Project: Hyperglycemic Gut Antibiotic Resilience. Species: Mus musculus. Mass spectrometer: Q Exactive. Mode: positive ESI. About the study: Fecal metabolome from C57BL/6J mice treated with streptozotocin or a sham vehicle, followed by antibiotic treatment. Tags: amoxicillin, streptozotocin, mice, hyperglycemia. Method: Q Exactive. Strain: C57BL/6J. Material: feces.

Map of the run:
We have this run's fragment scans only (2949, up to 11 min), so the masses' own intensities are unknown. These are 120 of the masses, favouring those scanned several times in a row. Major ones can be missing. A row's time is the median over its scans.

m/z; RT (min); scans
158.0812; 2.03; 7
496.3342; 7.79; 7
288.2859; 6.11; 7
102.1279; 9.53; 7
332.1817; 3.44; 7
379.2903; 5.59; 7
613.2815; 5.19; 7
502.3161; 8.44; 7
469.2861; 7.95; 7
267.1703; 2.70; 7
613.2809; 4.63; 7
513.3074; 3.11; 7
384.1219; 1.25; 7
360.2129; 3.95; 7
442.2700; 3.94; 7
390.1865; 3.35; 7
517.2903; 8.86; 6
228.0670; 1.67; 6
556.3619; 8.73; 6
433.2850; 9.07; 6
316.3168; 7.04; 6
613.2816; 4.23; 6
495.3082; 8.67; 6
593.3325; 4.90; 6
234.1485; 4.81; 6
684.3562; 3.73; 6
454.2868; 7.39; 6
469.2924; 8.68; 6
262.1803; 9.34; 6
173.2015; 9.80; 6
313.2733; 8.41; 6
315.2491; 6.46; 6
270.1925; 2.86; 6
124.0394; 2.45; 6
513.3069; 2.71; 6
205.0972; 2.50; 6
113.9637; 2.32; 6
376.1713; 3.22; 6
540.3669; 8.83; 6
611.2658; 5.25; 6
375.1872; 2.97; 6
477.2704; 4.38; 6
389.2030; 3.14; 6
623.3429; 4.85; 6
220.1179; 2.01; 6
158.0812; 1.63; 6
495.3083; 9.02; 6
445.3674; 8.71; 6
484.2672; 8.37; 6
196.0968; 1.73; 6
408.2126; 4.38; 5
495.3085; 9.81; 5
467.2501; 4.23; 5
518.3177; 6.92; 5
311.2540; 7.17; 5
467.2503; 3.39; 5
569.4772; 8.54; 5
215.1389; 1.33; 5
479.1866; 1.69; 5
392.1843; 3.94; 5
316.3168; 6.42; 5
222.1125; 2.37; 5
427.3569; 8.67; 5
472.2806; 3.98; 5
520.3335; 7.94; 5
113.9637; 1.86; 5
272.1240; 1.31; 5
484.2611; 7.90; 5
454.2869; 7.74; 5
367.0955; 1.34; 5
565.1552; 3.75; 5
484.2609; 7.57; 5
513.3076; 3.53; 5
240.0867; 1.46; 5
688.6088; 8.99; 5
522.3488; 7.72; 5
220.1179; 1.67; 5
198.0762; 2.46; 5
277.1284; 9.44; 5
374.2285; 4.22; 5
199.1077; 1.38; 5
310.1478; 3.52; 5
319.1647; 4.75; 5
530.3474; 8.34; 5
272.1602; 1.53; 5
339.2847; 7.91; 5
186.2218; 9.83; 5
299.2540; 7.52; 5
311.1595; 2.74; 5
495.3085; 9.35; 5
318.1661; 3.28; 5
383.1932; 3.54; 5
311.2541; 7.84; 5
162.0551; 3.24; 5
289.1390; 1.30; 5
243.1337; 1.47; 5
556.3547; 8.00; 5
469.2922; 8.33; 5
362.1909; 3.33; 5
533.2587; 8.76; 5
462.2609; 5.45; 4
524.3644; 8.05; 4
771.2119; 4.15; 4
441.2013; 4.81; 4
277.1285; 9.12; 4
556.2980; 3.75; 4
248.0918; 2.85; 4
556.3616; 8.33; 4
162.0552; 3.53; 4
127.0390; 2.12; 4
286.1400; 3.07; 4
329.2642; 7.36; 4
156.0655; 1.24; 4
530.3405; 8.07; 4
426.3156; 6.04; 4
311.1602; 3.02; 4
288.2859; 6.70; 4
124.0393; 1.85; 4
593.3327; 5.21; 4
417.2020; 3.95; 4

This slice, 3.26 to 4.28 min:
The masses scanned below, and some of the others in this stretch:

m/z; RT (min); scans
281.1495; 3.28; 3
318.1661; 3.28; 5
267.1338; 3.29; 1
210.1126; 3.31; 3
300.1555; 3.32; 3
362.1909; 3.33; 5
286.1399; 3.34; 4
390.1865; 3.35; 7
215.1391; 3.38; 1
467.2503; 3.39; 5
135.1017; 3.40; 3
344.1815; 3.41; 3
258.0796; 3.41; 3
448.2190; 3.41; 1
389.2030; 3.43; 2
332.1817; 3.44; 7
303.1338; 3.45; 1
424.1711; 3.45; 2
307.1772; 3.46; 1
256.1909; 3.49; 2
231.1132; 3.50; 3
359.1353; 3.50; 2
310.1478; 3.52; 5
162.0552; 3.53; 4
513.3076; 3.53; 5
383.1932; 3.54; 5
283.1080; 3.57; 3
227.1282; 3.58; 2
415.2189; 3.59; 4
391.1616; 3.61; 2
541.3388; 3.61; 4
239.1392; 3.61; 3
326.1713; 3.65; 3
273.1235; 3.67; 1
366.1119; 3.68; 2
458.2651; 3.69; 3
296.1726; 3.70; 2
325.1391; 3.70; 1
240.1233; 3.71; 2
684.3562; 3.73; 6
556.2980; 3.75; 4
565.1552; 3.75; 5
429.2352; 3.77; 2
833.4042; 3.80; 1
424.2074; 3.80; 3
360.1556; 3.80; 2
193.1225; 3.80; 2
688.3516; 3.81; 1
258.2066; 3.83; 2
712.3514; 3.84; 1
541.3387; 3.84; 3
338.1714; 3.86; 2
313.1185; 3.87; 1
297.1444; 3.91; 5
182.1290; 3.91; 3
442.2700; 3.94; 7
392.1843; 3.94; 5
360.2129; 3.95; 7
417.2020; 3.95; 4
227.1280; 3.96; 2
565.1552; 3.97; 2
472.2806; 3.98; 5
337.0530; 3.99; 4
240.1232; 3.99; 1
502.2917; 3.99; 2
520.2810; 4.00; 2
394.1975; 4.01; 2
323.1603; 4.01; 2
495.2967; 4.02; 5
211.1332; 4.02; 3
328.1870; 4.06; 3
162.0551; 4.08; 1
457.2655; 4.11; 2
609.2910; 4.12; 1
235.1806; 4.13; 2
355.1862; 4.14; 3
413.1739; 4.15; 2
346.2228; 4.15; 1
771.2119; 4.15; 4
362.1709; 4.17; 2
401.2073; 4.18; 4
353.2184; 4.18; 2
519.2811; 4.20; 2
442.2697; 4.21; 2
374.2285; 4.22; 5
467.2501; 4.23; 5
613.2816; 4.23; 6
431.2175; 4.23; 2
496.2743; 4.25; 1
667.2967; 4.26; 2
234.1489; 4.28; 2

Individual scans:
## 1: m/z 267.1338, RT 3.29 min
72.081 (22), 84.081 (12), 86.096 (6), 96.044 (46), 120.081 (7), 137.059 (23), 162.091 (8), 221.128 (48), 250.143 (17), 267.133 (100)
C13H19N2O4+; most likely C13H18N2O4 as [M+H]+. No structure assigned. (p = 0.76). Likely class: Carboxylic acids and derivatives.
Peak formulas, by exact mass:
  72.081 = C4H10N+ (C9H9NO4 lost)
  84.081 = C5H10N+ (C8H9NO4 lost)
  86.096 = C5H12N+ (C8H7NO4 lost)
  96.044 = C5H6NO+ (C8H13NO3 lost)
  120.081 = C8H10N+ (C5H9NO4 lost)
  137.059 = C8H9O2+ (C5H10N2O2 lost)
  162.091 = C10H12NO+ (C3H7NO3 lost)
  221.128 = C12H17N2O2+ (CH2O2 lost)
  267.133 = precursor

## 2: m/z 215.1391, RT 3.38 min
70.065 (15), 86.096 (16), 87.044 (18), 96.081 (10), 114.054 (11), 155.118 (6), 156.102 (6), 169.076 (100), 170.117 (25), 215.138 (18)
C10H19N2O3+; most likely C10H18N2O3 as [M+H]+. No structure assigned.

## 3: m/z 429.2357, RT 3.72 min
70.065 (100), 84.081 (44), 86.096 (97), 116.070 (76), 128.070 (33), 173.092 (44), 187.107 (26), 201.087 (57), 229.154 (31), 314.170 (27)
C19H33N4O7+; most likely C19H32N4O7 as [M+H]+. No structure assigned. (p = 0.90).
Peak formulas, by exact mass:
  70.065 = C4H8N+
  84.081 = C5H10N+
  86.096 = C5H12N+
  116.070 = C5H10NO2+
  128.070 = C6H10NO2+
  173.092 = C7H13N2O3+
  187.107 = C8H15N2O3+
  201.087 = C8H13N2O4+
  229.154 = C11H21N2O3+
  314.170 = C14H24N3O5+ (C5H9NO2 lost)

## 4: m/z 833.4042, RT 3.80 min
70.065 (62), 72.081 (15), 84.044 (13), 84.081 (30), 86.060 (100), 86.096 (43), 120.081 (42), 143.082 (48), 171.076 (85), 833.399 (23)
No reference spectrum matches. No formula scored well. Small ions: 171.076 C7H11N2O3+, 143.082 C6H11N2O2+, 120.081 C8H10N+, 86.096 C5H12N+, 86.060 C4H8NO+, 84.081 C5H10N+, 84.044 C4H6NO+, 72.081 C4H10N+, 70.065 C4H8N+.

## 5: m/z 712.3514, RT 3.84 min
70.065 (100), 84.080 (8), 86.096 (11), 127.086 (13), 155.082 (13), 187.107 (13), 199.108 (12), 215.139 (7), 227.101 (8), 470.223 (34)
Tentative composition C29H51N7NaO12+. Another ion of the same compound would help confirm this. (p = 0.53).
Peak formulas, by exact mass:
  70.065 = C4H8N+
  84.080 = C5H10N+
  86.096 = C5H12N+
  127.086 = C6H11N2O+
  155.082 = C7H11N2O2+
  187.107 = C8H15N2O3+
  199.108 = C9H15N2O3+

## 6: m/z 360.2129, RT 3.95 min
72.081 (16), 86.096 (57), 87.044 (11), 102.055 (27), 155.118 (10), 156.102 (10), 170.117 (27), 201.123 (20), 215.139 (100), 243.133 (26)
C16H30N3O6+; most likely C16H29N3O6 as [M+H]+. No structure assigned. (p = 1.00).
Peak formulas, by exact mass:
  72.081 = C4H10N+
  86.096 = C5H12N+
  87.044 = C4H7O2+
  102.055 = C4H8NO2+
  155.118 = C8H15N2O+
  156.102 = C8H14NO2+
  170.117 = C9H16NO2+ (C7H14N2O4 lost)
  201.123 = C9H17N2O3+ (C7H13NO3 lost)
  215.139 = C10H19N2O3+ (C6H11NO3 lost)
  243.133 = C11H19N2O4+ (C5H11NO2 lost)

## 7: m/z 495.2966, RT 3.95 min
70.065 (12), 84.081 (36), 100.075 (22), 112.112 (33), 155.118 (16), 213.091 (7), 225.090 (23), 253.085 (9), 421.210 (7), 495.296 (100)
C28H39N4O4+; most likely C28H38N4O4 as [M+H]+. No structure assigned. (p = 0.96). Likely class: Macrolactams.
Candidates for C28H38N4O4 [M+H]+, with the chance of each:
  O=C1CC2NCCCNCCCCN(CCCN1)C(=O)CCc1ccc(O)c(c1)Oc1ccc2cc1 (in silico) (17%)
  O=C1CC2NCCCNCCCCN(CCCN1)C(=O)C(Cc1ccc(O)cc1)c1cc2ccc1O (in silico) (3%)
  something else (80%)
Peak formulas, by exact mass:
  70.065 = C4H8N+
  84.081 = C5H10N+
  100.075 = C5H10NO+
  112.112 = C7H14N+
  155.118 = C8H15N2O+
  213.091 = C14H13O2+
  225.090 = C15H13O2+
  253.085 = C16H13O3+
  421.210 = C25H29N2O4+ (C3H10N2 lost)
  495.296 = precursor

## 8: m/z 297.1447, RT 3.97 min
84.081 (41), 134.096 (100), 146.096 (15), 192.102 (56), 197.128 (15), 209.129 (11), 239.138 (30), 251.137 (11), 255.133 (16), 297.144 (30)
C14H21N2O5+; most likely C14H20N2O5 as [M+H]+. No structure assigned. (p = 0.97). Likely class: Carboxylic acids and derivatives.
Peak formulas, by exact mass:
  84.081 = C5H10N+
  134.096 = C9H12N+ (C5H9NO5 lost)
  146.096 = C10H12N+ (C4H9NO5 lost)
  192.102 = C11H14NO2+ (C3H7NO3 lost)
  197.128 = C10H17N2O2+ (C4H4O3 lost)
  209.129 = C11H17N2O2+ (C3H4O3 lost)
  239.138 = C12H19N2O3+ (C2H2O2 lost)
  255.133 = C12H19N2O4+ (C2H2O lost)
  297.144 = precursor

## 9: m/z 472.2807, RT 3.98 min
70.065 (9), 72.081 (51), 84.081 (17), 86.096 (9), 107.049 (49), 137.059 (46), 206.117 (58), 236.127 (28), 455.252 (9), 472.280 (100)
C26H38N3O5+; most likely C26H37N3O5 as [M+H]+. No structure assigned. (p = 0.92). Likely class: Phenols.
Candidates for C26H37N3O5 [M+H]+, with the chance of each:
  COc1cc(CCC(=O)NCCCN(CCCCN)C(=O)CCc2ccc(O)cc2)ccc1O (in silico) (12%)
  COc1cc(CCC(=O)N(CCCCN)CCCNC(=O)CCc2ccc(O)cc2)ccc1O (in silico) (5%)
  something else (83%)
Peak formulas, by exact mass:
  70.065 = C4H8N+
  72.081 = C4H10N+
  84.081 = C5H10N+
  86.096 = C5H12N+
  107.049 = C7H7O+
  137.059 = C8H9O2+
  206.117 = C12H16NO2+
  236.127 = C13H18NO3+
  455.252 = C26H35N2O5+ (NH3 lost)
  472.280 = precursor

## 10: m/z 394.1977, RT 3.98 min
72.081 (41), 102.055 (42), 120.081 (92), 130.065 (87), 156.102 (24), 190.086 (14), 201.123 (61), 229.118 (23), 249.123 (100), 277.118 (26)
C19H28N3O6+; most likely C19H27N3O6 as [M+H]+. No structure assigned. (p = 0.99).
Candidates for C19H27N3O6 [M+H]+, with the chance of each:
  COC(=O)CC(N)C(=O)NC(Cc1ccccc1)C(=O)NC(C(=O)O)C(C)C (in silico) (14%)
  something else (86%)
Peak formulas, by exact mass:
  72.081 = C4H10N+
  102.055 = C4H8NO2+
  120.081 = C8H10N+
  130.065 = C9H8N+
  156.102 = C8H14NO2+
  190.086 = C11H12NO2+
  201.123 = C9H17N2O3+ (C10H11NO3 lost)
  229.118 = C10H17N2O4+ (C9H11NO2 lost)
  249.123 = C13H17N2O3+ (C6H11NO3 lost)
  277.118 = C14H17N2O4+ (C5H11NO2 lost)

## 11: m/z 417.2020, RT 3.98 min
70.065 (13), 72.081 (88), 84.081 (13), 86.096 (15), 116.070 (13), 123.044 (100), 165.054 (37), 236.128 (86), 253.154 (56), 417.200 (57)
C22H29N2O6+; most likely C22H28N2O6 as [M+H]+. No structure assigned. (p = 0.99). Likely class: Phenols.
Candidates for C22H28N2O6 [M+H]+, with the chance of each:
  O=C(CCc1ccc(O)c(O)c1)NCCCCNC(=O)CCc1ccc(O)c(O)c1 (in silico) (20%)
  O=C(CCc1ccc(O)cc1O)NCCCCNC(=O)CCc1ccc(O)cc1O (4%)
  something else (76%)
Peak formulas, by exact mass:
  70.065 = C4H8N+
  72.081 = C4H10N+
  84.081 = C5H10N+
  86.096 = C5H12N+
  116.070 = C5H10NO2+
  123.044 = C7H7O2+
  165.054 = C9H9O3+
  236.128 = C13H18NO3+ (C9H11NO3 lost)
  253.154 = C13H21N2O3+ (C9H8O3 lost)
  417.200 = precursor

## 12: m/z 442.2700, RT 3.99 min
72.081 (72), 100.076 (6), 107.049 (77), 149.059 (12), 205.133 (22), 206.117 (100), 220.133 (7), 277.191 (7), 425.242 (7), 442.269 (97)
C25H36N3O4+; most likely C25H35N3O4 as [M+H]+. No structure assigned. (p = 0.98). Likely class: Phenols.
Candidates for C25H35N3O4 [M+H]+, with the chance of each:
  NCCCCN(CCCNC(=O)CCc1ccc(O)cc1)C(=O)CCc1ccc(O)cc1 (in silico) (17%)
  O=C(CCc1ccc(O)cc1)NCCCCNCCCNC(=O)CCc1ccc(O)cc1 (in silico) (3%)
  something else (80%)
Peak formulas, by exact mass:
  72.081 = C4H10N+
  100.076 = C5H10NO+
  107.049 = C7H7O+
  149.059 = C9H9O2+
  205.133 = C12H17N2O+
  206.117 = C12H16NO2+
  220.133 = C13H18NO2+
  277.191 = C16H25N2O2+ (C9H11NO2 lost)
  425.242 = C25H33N2O4+ (NH3 lost)
  442.269 = precursor

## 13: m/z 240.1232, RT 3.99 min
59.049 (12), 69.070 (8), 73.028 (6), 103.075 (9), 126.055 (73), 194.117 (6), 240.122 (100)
C12H18NO4+; most likely C12H17NO4 as [M+H]+. No structure assigned. (p = 0.97). Likely class: Carboxylic acids and derivatives.
Candidates for C12H17NO4 [M+H]+, with the chance of each:
  Cc1cc(O)cc(=O)n1C(CC(C)C)C(=O)O (6%)
  Cc1c(O)c(=O)ccn1C(CC(C)C)C(=O)O (4%)
  something else (90%)
Peak formulas, by exact mass:
  59.049 = C3H7O+ (C9H11NO3 lost)
  69.070 = C5H9+ (C7H9NO4 lost)
  73.028 = C3H5O2+ (C9H13NO2 lost)
  103.075 = C5H11O2+ (C7H7NO2 lost)
  126.055 = C6H8NO2+ (C6H10O2 lost)
  194.117 = C11H16NO2+ (CH2O2 lost)
  240.122 = precursor

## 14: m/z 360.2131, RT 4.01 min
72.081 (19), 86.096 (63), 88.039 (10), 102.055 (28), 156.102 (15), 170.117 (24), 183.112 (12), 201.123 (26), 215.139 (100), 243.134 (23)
C16H30N3O6+; most likely C16H29N3O6 as [M+H]+. No structure assigned. (p = 1.00).
Peak formulas, by exact mass:
  72.081 = C4H10N+
  86.096 = C5H12N+
  88.039 = C3H6NO2+
  102.055 = C4H8NO2+
  156.102 = C8H14NO2+
  170.117 = C9H16NO2+ (C7H14N2O4 lost)
  183.112 = C9H15N2O2+ (C7H15NO4 lost)
  201.123 = C9H17N2O3+ (C7H13NO3 lost)
  215.139 = C10H19N2O3+ (C6H11NO3 lost)
  243.134 = C11H19N2O4+ (C5H11NO2 lost)

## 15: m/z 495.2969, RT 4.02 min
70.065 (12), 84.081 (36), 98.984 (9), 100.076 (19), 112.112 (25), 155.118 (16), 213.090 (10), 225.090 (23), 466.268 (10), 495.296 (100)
C28H39N4O4+; most likely C28H38N4O4 as [M+H]+. No structure assigned. (p = 0.95). Likely class: Macrolactams.
Candidates for C28H38N4O4 [M+H]+, with the chance of each:
  O=C1CC2NCCCNCCCCN(CCCN1)C(=O)CCc1ccc(O)c(c1)Oc1ccc2cc1 (in silico) (17%)
  O=C1CC2NCCCNCCCCN(CCCN1)C(=O)C(Cc1ccc(O)cc1)c1cc2ccc1O (in silico) (3%)
  something else (80%)
Peak formulas, by exact mass:
  70.065 = C4H8N+
  84.081 = C5H10N+
  100.076 = C5H10NO+
  112.112 = C7H14N+
  155.118 = C8H15N2O+
  213.090 = C14H13O2+
  225.090 = C15H13O2+
  466.268 = C27H36N3O4+ (CH3N lost)
  495.296 = precursor

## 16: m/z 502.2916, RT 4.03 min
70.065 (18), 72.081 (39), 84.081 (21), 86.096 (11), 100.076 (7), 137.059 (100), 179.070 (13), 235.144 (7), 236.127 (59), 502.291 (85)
C27H40N3O6+; most likely C27H39N3O6 as [M+H]+. No structure assigned. (p = 0.96). Likely class: Phenols.
Candidates for C27H39N3O6 [M+H]+, with the chance of each:
  COc1cc(CCC(=O)NCCCCNCCCNC(=O)CCc2ccc(O)c(OC)c2)ccc1O (in silico) (16%)
  COc1ccc(CCC(=O)NCCCCNCCCNC(=O)CCc2ccc(OC)c(O)c2)cc1O (in silico) (3%)
  something else (81%)
Peak formulas, by exact mass:
  70.065 = C4H8N+
  72.081 = C4H10N+
  84.081 = C5H10N+
  86.096 = C5H12N+
  100.076 = C5H10NO+
  137.059 = C8H9O2+
  179.070 = C10H11O3+
  235.144 = C13H19N2O2+
  236.127 = C13H18NO3+
  502.291 = precursor

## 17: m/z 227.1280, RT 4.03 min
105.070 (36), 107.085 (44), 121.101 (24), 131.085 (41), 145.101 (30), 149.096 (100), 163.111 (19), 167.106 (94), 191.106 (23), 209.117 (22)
C12H19O4+; most likely C12H18O4 as [M+H]+. No structure assigned. (p = 0.84).
Peak formulas, by exact mass:
  105.070 = C8H9+ (C4H10O4 lost)
  107.085 = C8H11+ (C4H8O4 lost)
  121.101 = C9H13+ (C3H6O4 lost)
  131.085 = C10H11+
  145.101 = C11H13+
  149.096 = C10H13O+ (C2H6O3 lost)
  163.111 = C11H15O+ (CH2O2 + H2O lost)
  167.106 = C10H15O2+ (C2H4O2 lost)
  191.106 = C12H15O2+ (2 H2O lost)
  209.117 = C12H17O3+ (H2O lost)

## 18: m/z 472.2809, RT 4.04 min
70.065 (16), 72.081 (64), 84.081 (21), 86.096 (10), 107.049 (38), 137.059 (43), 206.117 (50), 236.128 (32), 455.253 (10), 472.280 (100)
C26H38N3O5+; most likely C26H37N3O5 as [M+H]+. No structure assigned. (p = 0.91). Likely class: Phenols.
Candidates for C26H37N3O5 [M+H]+, with the chance of each:
  COc1cc(CCC(=O)NCCCN(CCCCN)C(=O)CCc2ccc(O)cc2)ccc1O (in silico) (12%)
  COc1cc(CCC(=O)N(CCCCN)CCCNC(=O)CCc2ccc(O)cc2)ccc1O (in silico) (5%)
  something else (83%)
Peak formulas, by exact mass:
  70.065 = C4H8N+
  72.081 = C4H10N+
  84.081 = C5H10N+
  86.096 = C5H12N+
  107.049 = C7H7O+
  137.059 = C8H9O2+
  206.117 = C12H16NO2+
  236.128 = C13H18NO3+
  455.253 = C26H35N2O5+ (NH3 lost)
  472.280 = precursor

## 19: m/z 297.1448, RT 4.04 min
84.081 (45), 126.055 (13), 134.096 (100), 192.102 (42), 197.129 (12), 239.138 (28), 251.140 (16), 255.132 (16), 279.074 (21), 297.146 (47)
C14H21N2O5+; most likely C14H20N2O5 as [M+H]+. No structure assigned. (p = 0.93). Likely class: Carboxylic acids and derivatives.
Peak formulas, by exact mass:
  84.081 = C5H10N+
  126.055 = C6H8NO2+ (C8H13NO3 lost)
  134.096 = C9H12N+ (C5H9NO5 lost)
  192.102 = C11H14NO2+ (C3H7NO3 lost)
  197.129 = C10H17N2O2+ (C4H4O3 lost)
  239.138 = C12H19N2O3+ (C2H2O2 lost)
  251.140 = C13H19N2O3+ (CH2O2 lost)
  297.146 = precursor

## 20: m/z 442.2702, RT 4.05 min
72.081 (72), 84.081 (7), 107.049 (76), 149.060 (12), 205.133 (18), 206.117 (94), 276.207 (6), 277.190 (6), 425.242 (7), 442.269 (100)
C25H36N3O4+; most likely C25H35N3O4 as [M+H]+. No structure assigned. (p = 0.98). Likely class: Phenols.
Candidates for C25H35N3O4 [M+H]+, with the chance of each:
  NCCCCN(CCCNC(=O)CCc1ccc(O)cc1)C(=O)CCc1ccc(O)cc1 (in silico) (17%)
  O=C(CCc1ccc(O)cc1)NCCCCNCCCNC(=O)CCc1ccc(O)cc1 (in silico) (3%)
  something else (80%)
Peak formulas, by exact mass:
  72.081 = C4H10N+
  84.081 = C5H10N+
  107.049 = C7H7O+
  149.060 = C9H9O2+
  205.133 = C12H17N2O+
  206.117 = C12H16NO2+
  276.207 = C16H26N3O+ (C9H10O3 lost)
  277.190 = C16H25N2O2+ (C9H11NO2 lost)
  425.242 = C25H33N2O4+ (NH3 lost)
  442.269 = precursor

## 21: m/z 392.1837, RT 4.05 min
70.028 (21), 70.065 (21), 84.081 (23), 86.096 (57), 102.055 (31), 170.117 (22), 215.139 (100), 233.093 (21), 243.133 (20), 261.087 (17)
C16H30N3O6S+; most likely C16H29N3O6S as [M+H]+. No structure assigned. (p = 0.92). Likely class: Polypeptides.
Peak formulas, by exact mass:
  70.028 = C3H4NO+
  70.065 = C4H8N+
  84.081 = C5H10N+
  86.096 = C5H12N+
  102.055 = C4H8NO2+
  170.117 = C9H16NO2+
  215.139 = C10H19N2O3+ (C6H11NO3S lost)
  243.133 = C11H19N2O4+ (C5H11NO2S lost)

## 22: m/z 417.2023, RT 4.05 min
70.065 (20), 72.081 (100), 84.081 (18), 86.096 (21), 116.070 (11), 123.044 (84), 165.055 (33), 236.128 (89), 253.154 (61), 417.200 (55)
C22H29N2O6+; most likely C22H28N2O6 as [M+H]+. No structure assigned. (p = 0.99). Likely class: Phenols.
Candidates for C22H28N2O6 [M+H]+, with the chance of each:
  O=C(CCc1ccc(O)c(O)c1)NCCCCNC(=O)CCc1ccc(O)c(O)c1 (in silico) (20%)
  O=C(CCc1ccc(O)cc1O)NCCCCNC(=O)CCc1ccc(O)cc1O (4%)
  something else (76%)
Peak formulas, by exact mass:
  70.065 = C4H8N+
  72.081 = C4H10N+
  84.081 = C5H10N+
  86.096 = C5H12N+
  116.070 = C5H10NO2+
  123.044 = C7H7O2+
  165.055 = C9H9O3+
  236.128 = C13H18NO3+ (C9H11NO3 lost)
  253.154 = C13H21N2O3+ (C9H8O3 lost)
  417.200 = precursor

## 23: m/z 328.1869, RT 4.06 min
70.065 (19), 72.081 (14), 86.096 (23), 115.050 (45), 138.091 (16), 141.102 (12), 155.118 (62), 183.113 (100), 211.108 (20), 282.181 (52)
Tentative composition C15H26N3O5+. (p = 0.77).
Peak formulas, by exact mass:
  70.065 = C4H8N+
  72.081 = C4H10N+
  86.096 = C5H12N+
  115.050 = C4H7N2O2+
  138.091 = C8H12NO+ (C7H14N2O4 lost)
  141.102 = C7H13N2O+ (C8H13NO4 lost)
  155.118 = C8H15N2O+ (C7H11NO4 lost)
  183.113 = C9H15N2O2+ (C6H11NO3 lost)
  211.108 = C10H15N2O3+ (C5H11NO2 lost)
  282.181 = C14H24N3O3+ (CH2O2 lost)

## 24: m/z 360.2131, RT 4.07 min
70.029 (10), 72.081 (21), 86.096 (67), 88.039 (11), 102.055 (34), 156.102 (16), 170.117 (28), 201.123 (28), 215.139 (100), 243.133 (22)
C16H30N3O6+; most likely C16H29N3O6 as [M+H]+. No structure assigned. (p = 1.00).
Peak formulas, by exact mass:
  70.029 = C3H4NO+
  72.081 = C4H10N+
  86.096 = C5H12N+
  88.039 = C3H6NO2+
  102.055 = C4H8NO2+
  156.102 = C8H14NO2+
  170.117 = C9H16NO2+ (C7H14N2O4 lost)
  201.123 = C9H17N2O3+ (C7H13NO3 lost)
  215.139 = C10H19N2O3+ (C6H11NO3 lost)
  243.133 = C11H19N2O4+ (C5H11NO2 lost)

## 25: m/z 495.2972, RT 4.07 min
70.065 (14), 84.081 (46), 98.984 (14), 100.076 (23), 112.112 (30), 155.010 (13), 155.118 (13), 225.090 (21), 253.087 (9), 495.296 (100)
C28H39N4O4+; most likely C28H38N4O4 as [M+H]+. No structure assigned. (p = 0.93). Likely class: Macrolactams.
Candidates for C28H38N4O4 [M+H]+, with the chance of each:
  O=C1CC2NCCCNCCCCN(CCCN1)C(=O)CCc1ccc(O)c(c1)Oc1ccc2cc1 (in silico) (17%)
  O=C1CC2NCCCNCCCCN(CCCN1)C(=O)C(Cc1ccc(O)cc1)c1cc2ccc1O (in silico) (3%)
  something else (80%)
Peak formulas, by exact mass:
  70.065 = C4H8N+
  84.081 = C5H10N+
  100.076 = C5H10NO+
  112.112 = C7H14N+
  155.118 = C8H15N2O+
  225.090 = C15H13O2+
  253.087 = C16H13O3+
  495.296 = precursor

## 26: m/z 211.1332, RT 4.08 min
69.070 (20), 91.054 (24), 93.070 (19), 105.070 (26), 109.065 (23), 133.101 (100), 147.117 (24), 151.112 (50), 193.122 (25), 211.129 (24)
[M+H]+ of Jasmonic acid (C12H18O3); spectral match. CCC=CCC1C(=O)CCC1CC(=O)O Regioisomers cannot be ruled out by MS2. Compound class: Fatty Acyls.
Peak formulas, by exact mass:
  69.070 = C5H9+ from *CC=CCC
  91.054 = C7H7+ (C5H12O3 lost)
  93.070 = C7H9+ (C5H10O3 lost)
  105.070 = C8H9+ (C4H10O3 lost)
  109.065 = C7H9O+ (C5H10O2 lost)
  133.101 = C10H13+ (C2H6O3 lost)
  147.117 = C11H15+ (CH2O2 + H2O lost)
  151.112 = C10H15O+ from *C1CCC(=O)C1CC=CCC
  193.122 = C12H17O2+ (H2O lost)

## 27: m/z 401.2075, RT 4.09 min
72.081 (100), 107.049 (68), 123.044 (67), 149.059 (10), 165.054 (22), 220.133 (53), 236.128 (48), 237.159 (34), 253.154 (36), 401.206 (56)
C22H29N2O5+; most likely C22H28N2O5 as [M+H]+. No structure assigned. (p = 0.99). Likely class: Phenols.
Candidates for C22H28N2O5 [M+H]+, with the chance of each:
  O=C(CCc1ccc(O)cc1)NCCCCNC(=O)CCc1ccc(O)c(O)c1 (in silico) (21%)
  something else (79%)
Peak formulas, by exact mass:
  72.081 = C4H10N+
  107.049 = C7H7O+
  123.044 = C7H7O2+
  149.059 = C9H9O2+
  165.054 = C9H9O3+
  220.133 = C13H18NO2+ (C9H11NO3 lost)
  236.128 = C13H18NO3+ (C9H11NO2 lost)
  237.159 = C13H21N2O2+ (C9H8O3 lost)
  253.154 = C13H21N2O3+ (C9H8O2 lost)
  401.206 = precursor

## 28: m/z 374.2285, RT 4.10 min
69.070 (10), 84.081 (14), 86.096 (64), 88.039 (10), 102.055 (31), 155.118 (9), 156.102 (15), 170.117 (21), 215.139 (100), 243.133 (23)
C17H32N3O6+; most likely C17H31N3O6 as [M+H]+. No structure assigned. (p = 0.97). Likely class: Polypeptides.
Peak formulas, by exact mass:
  69.070 = C5H9+
  84.081 = C5H10N+
  86.096 = C5H12N+
  88.039 = C3H6NO2+
  102.055 = C4H8NO2+
  155.118 = C8H15N2O+
  156.102 = C8H14NO2+
  170.117 = C9H16NO2+
  215.139 = C10H19N2O3+ (C7H13NO3 lost)
  243.133 = C11H19N2O4+ (C6H13NO2 lost)

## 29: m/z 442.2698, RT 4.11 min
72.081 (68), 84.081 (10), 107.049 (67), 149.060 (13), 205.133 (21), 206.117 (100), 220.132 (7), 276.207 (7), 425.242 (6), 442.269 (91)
C25H36N3O4+; most likely C25H35N3O4 as [M+H]+. No structure assigned. (p = 0.98). Likely class: Phenols.
Candidates for C25H35N3O4 [M+H]+, with the chance of each:
  NCCCCN(CCCNC(=O)CCc1ccc(O)cc1)C(=O)CCc1ccc(O)cc1 (in silico) (17%)
  O=C(CCc1ccc(O)cc1)NCCCCNCCCNC(=O)CCc1ccc(O)cc1 (in silico) (3%)
  something else (80%)
Peak formulas, by exact mass:
  72.081 = C4H10N+
  84.081 = C5H10N+
  107.049 = C7H7O+
  149.060 = C9H9O2+
  205.133 = C12H17N2O+
  206.117 = C12H16NO2+
  220.132 = C13H18NO2+
  276.207 = C16H26N3O+ (C9H10O3 lost)
  425.242 = C25H33N2O4+ (NH3 lost)
  442.269 = precursor

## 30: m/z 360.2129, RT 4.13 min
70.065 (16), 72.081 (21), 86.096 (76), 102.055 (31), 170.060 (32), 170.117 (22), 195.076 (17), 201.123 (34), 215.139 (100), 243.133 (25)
C16H30N3O6+; most likely C16H29N3O6 as [M+H]+. No structure assigned. (p = 0.97).
Peak formulas, by exact mass:
  70.065 = C4H8N+
  72.081 = C4H10N+
  86.096 = C5H12N+
  102.055 = C4H8NO2+
  170.060 = C11H8NO+
  170.117 = C9H16NO2+ (C7H14N2O4 lost)
  195.076 = C9H11N2O3+
  201.123 = C9H17N2O3+ (C7H13NO3 lost)
  215.139 = C10H19N2O3+ (C6H11NO3 lost)
  243.133 = C11H19N2O4+ (C5H11NO2 lost)

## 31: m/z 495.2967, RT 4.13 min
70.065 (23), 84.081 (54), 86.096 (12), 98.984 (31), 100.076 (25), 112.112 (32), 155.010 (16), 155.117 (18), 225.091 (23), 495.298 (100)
C28H39N4O4+; most likely C28H38N4O4 as [M+H]+. No structure assigned. (p = 0.90). Likely class: Macrolactams.
Candidates for C28H38N4O4 [M+H]+, with the chance of each:
  O=C1CC2NCCCNCCCCN(CCCN1)C(=O)CCc1ccc(O)c(c1)Oc1ccc2cc1 (in silico) (17%)
  O=C1CC2NCCCNCCCCN(CCCN1)C(=O)C(Cc1ccc(O)cc1)c1cc2ccc1O (in silico) (3%)
  something else (80%)
Peak formulas, by exact mass:
  70.065 = C4H8N+
  84.081 = C5H10N+
  86.096 = C5H12N+
  100.076 = C5H10NO+
  112.112 = C7H14N+
  155.117 = C8H15N2O+
  225.091 = C15H13O2+
  495.298 = precursor

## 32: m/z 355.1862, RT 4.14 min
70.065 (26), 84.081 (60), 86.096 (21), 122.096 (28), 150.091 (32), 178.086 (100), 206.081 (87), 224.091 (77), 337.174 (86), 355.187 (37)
C17H27N2O6+; most likely C17H26N2O6 as [M+H]+. No structure assigned. (p = 0.89). Likely class: Carboxylic acids and derivatives.
Peak formulas, by exact mass:
  70.065 = C4H8N+
  84.081 = C5H10N+
  86.096 = C5H12N+
  122.096 = C8H12N+
  150.091 = C9H12NO+
  178.086 = C10H12NO2+ (C7H15NO4 lost)
  206.081 = C11H12NO3+ (C6H15NO3 lost)
  224.091 = C11H14NO4+ (C6H13NO2 lost)
  337.174 = C17H25N2O5+ (H2O lost)
  355.187 = precursor

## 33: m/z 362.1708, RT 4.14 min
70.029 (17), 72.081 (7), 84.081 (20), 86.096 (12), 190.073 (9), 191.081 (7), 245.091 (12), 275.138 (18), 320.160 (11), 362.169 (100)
Tentative composition C18H24N3O5+. (p = 0.59).
Peak formulas, by exact mass:
  70.029 = C3H4NO+
  72.081 = C4H10N+
  84.081 = C5H10N+
  86.096 = C5H12N+
  190.073 = C10H10N2O2+•
  191.081 = C10H11N2O2+ (C8H13NO3 lost)
  245.091 = C13H13N2O3+ (C5H11NO2 lost)
  275.138 = C15H19N2O3+ (C3H5NO2 lost)
  320.160 = C16H22N3O4+ (C2H2O lost)
  362.169 = precursor

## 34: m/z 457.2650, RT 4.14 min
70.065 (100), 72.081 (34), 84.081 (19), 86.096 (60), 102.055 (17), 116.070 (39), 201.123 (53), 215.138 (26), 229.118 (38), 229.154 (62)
C21H37N4O7+; most likely C21H36N4O7 as [M+H]+. No structure assigned. (p = 0.99).
Peak formulas, by exact mass:
  70.065 = C4H8N+
  72.081 = C4H10N+
  84.081 = C5H10N+
  86.096 = C5H12N+
  102.055 = C4H8NO2+
  116.070 = C5H10NO2+
  201.123 = C9H17N2O3+
  215.138 = C10H19N2O3+
  229.118 = C10H17N2O4+
  229.154 = C11H21N2O3+

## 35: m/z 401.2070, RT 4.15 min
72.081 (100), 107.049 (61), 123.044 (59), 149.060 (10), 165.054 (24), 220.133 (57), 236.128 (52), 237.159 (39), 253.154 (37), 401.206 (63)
C22H29N2O5+; most likely C22H28N2O5 as [M+H]+. No structure assigned. (p = 0.99). Likely class: Phenols.
Candidates for C22H28N2O5 [M+H]+, with the chance of each:
  O=C(CCc1ccc(O)cc1)NCCCCNC(=O)CCc1ccc(O)c(O)c1 (in silico) (21%)
  something else (79%)
Peak formulas, by exact mass:
  72.081 = C4H10N+
  107.049 = C7H7O+
  123.044 = C7H7O2+
  149.060 = C9H9O2+
  165.054 = C9H9O3+
  220.133 = C13H18NO2+ (C9H11NO3 lost)
  236.128 = C13H18NO3+ (C9H11NO2 lost)
  237.159 = C13H21N2O2+ (C9H8O3 lost)
  253.154 = C13H21N2O3+ (C9H8O2 lost)
  401.206 = precursor

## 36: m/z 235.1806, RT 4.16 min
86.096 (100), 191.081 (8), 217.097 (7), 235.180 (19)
C14H23N2O+; most likely C14H22N2O as [M+H]+. No structure assigned. (p = 1.00). Likely class: Benzene and substituted derivatives.
Peak formulas, by exact mass:
  86.096 = C5H12N+ (C9H11NO lost)
  235.180 = precursor

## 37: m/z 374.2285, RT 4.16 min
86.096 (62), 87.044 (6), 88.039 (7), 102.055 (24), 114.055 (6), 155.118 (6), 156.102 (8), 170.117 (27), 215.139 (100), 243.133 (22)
C17H32N3O6+; most likely C17H31N3O6 as [M+H]+. No structure assigned. (p = 0.98). Likely class: Polypeptides.
Peak formulas, by exact mass:
  86.096 = C5H12N+
  87.044 = C4H7O2+
  88.039 = C3H6NO2+
  102.055 = C4H8NO2+
  114.055 = C5H8NO2+
  155.118 = C8H15N2O+
  156.102 = C8H14NO2+
  170.117 = C9H16NO2+
  215.139 = C10H19N2O3+ (C7H13NO3 lost)
  243.133 = C11H19N2O4+ (C6H13NO2 lost)

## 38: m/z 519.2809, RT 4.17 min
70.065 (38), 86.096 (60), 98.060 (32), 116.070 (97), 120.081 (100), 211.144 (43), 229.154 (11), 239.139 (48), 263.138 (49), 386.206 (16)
C26H39N4O7+; most likely C26H38N4O7 as [M+H]+. No structure assigned. (p = 0.97). Likely class: Carboxylic acids and derivatives.
Peak formulas, by exact mass:
  70.065 = C4H8N+
  86.096 = C5H12N+
  98.060 = C5H8NO+
  116.070 = C5H10NO2+
  120.081 = C8H10N+
  211.144 = C11H19N2O2+
  229.154 = C11H21N2O3+
  239.139 = C12H19N2O3+
  263.138 = C14H19N2O3+
  386.206 = C21H28N3O4+ (C5H11NO3 lost)

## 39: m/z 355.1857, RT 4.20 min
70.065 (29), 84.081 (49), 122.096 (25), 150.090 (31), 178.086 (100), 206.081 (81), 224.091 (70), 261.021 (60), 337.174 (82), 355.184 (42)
C17H27N2O6+; most likely C17H26N2O6 as [M+H]+. No structure assigned. (p = 0.88). Likely class: Carboxylic acids and derivatives.
Peak formulas, by exact mass:
  70.065 = C4H8N+
  84.081 = C5H10N+
  122.096 = C8H12N+
  150.090 = C9H12NO+
  178.086 = C10H12NO2+ (C7H15NO4 lost)
  206.081 = C11H12NO3+ (C6H15NO3 lost)
  224.091 = C11H14NO4+ (C6H13NO2 lost)
  337.174 = C17H25N2O5+ (H2O lost)
  355.184 = precursor

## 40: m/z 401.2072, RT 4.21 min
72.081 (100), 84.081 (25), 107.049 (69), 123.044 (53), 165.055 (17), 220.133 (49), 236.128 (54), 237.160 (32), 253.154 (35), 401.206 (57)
C22H29N2O5+; most likely C22H28N2O5 as [M+H]+. No structure assigned. (p = 0.97). Likely class: Phenols.
Candidates for C22H28N2O5 [M+H]+, with the chance of each:
  O=C(CCc1ccc(O)cc1)NCCCCNC(=O)CCc1ccc(O)c(O)c1 (in silico) (21%)
  something else (79%)
Peak formulas, by exact mass:
  72.081 = C4H10N+
  84.081 = C5H10N+
  107.049 = C7H7O+
  123.044 = C7H7O2+
  165.055 = C9H9O3+
  220.133 = C13H18NO2+ (C9H11NO3 lost)
  236.128 = C13H18NO3+ (C9H11NO2 lost)
  237.160 = C13H21N2O2+ (C9H8O3 lost)
  253.154 = C13H21N2O3+ (C9H8O2 lost)
  401.206 = precursor

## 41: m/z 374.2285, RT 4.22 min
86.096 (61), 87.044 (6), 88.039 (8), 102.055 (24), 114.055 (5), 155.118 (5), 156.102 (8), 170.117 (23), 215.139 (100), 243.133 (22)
C17H32N3O6+; most likely C17H31N3O6 as [M+H]+. No structure assigned. (p = 0.98). Likely class: Polypeptides.
Peak formulas, by exact mass:
  86.096 = C5H12N+
  87.044 = C4H7O2+
  88.039 = C3H6NO2+
  102.055 = C4H8NO2+
  114.055 = C5H8NO2+
  155.118 = C8H15N2O+
  156.102 = C8H14NO2+
  170.117 = C9H16NO2+
  215.139 = C10H19N2O3+ (C7H13NO3 lost)
  243.133 = C11H19N2O4+ (C6H13NO2 lost)

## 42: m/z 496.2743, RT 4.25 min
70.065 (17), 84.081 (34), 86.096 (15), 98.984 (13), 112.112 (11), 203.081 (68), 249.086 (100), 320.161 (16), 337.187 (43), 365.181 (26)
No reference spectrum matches. No formula scored well. Small ions: 112.112 C7H14N+, 86.096 C5H12N+, 84.081 C5H10N+, 70.065 C4H8N+.

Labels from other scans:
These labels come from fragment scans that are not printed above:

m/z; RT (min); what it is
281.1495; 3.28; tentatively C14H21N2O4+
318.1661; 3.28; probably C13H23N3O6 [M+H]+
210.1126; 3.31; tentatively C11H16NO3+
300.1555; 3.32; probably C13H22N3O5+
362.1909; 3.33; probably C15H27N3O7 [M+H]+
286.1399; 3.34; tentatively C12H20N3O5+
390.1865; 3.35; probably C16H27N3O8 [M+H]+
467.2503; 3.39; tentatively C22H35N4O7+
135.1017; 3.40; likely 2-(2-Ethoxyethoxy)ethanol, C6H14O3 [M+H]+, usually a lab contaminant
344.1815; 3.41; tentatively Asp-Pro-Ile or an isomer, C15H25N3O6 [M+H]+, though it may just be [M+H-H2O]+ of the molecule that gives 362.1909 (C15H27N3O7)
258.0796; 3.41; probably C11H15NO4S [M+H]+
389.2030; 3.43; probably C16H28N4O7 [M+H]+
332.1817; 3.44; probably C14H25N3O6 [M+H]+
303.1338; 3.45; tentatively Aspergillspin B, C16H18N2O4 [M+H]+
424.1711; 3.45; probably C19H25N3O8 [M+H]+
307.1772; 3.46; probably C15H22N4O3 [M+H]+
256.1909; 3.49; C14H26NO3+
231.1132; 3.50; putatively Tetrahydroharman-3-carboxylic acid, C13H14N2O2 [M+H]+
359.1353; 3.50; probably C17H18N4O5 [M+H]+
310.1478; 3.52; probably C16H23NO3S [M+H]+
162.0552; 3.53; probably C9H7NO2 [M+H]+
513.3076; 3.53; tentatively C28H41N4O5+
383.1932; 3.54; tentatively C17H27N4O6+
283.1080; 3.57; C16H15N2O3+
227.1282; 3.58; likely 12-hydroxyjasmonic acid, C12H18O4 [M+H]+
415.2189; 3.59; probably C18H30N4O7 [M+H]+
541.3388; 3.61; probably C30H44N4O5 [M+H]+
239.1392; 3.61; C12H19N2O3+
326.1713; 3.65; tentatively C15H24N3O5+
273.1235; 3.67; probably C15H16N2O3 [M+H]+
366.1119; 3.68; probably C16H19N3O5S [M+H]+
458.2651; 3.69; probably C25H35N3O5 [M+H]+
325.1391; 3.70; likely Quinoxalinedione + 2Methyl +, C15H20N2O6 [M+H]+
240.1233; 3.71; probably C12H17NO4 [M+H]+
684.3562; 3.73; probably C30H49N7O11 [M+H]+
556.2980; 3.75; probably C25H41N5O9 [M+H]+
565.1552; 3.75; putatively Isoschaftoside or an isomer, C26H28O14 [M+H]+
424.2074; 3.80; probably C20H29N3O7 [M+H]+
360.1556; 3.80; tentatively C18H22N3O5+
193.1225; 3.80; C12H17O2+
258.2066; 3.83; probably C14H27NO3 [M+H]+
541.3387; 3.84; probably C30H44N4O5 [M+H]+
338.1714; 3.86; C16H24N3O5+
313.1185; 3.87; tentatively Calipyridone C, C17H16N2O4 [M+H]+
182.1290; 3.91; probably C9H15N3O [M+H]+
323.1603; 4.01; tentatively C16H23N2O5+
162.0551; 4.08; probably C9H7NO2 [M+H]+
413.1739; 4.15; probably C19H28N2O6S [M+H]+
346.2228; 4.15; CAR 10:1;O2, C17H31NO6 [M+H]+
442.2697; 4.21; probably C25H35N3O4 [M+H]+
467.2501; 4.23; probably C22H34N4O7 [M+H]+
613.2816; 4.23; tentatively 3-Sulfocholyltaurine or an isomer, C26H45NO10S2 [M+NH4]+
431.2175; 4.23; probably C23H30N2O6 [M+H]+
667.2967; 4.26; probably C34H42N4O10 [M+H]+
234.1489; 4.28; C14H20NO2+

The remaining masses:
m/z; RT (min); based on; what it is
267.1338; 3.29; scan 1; probably C13H18N2O4 [M+H]+
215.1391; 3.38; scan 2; probably C10H18N2O3 [M+H]+
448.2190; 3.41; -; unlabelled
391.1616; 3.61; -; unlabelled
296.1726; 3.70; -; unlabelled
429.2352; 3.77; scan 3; probably C19H32N4O7 [M+H]+
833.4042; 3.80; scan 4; unlabelled
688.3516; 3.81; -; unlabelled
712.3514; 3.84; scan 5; tentatively C29H51N7NaO12+
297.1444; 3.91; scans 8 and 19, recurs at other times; probably C14H20N2O5 [M+H]+ (perhaps background, or a peak's tail)
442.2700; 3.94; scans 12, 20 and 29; probably C25H35N3O4 [M+H]+
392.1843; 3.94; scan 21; probably C16H29N3O6S [M+H]+
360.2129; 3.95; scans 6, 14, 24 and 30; probably C16H29N3O6 [M+H]+
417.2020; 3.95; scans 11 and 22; probably C22H28N2O6 [M+H]+
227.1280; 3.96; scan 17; probably C12H18O4 [M+H]+
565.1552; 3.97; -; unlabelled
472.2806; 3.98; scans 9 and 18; probably C26H37N3O5 [M+H]+
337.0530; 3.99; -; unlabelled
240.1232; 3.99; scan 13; probably C12H17NO4 [M+H]+
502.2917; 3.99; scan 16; probably C27H39N3O6 [M+H]+
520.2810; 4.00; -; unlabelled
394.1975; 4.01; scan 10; probably C19H27N3O6 [M+H]+
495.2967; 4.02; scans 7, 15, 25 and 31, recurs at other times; probably C28H38N4O4 [M+H]+ (perhaps background, or a peak's tail)
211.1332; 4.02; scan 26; putatively Jasmonic acid, C12H18O3 [M+H]+
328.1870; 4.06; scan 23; tentatively C15H26N3O5+
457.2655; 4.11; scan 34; probably C21H36N4O7 [M+H]+
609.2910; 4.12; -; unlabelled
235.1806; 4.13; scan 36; probably C14H22N2O [M+H]+
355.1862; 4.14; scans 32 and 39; probably C17H26N2O6 [M+H]+
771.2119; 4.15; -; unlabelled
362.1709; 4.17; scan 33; tentatively C18H24N3O5+
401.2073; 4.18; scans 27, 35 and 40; probably C22H28N2O5 [M+H]+
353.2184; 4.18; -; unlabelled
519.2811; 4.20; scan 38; probably C26H38N4O7 [M+H]+
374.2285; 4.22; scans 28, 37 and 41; probably C17H31N3O6 [M+H]+
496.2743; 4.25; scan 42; unlabelled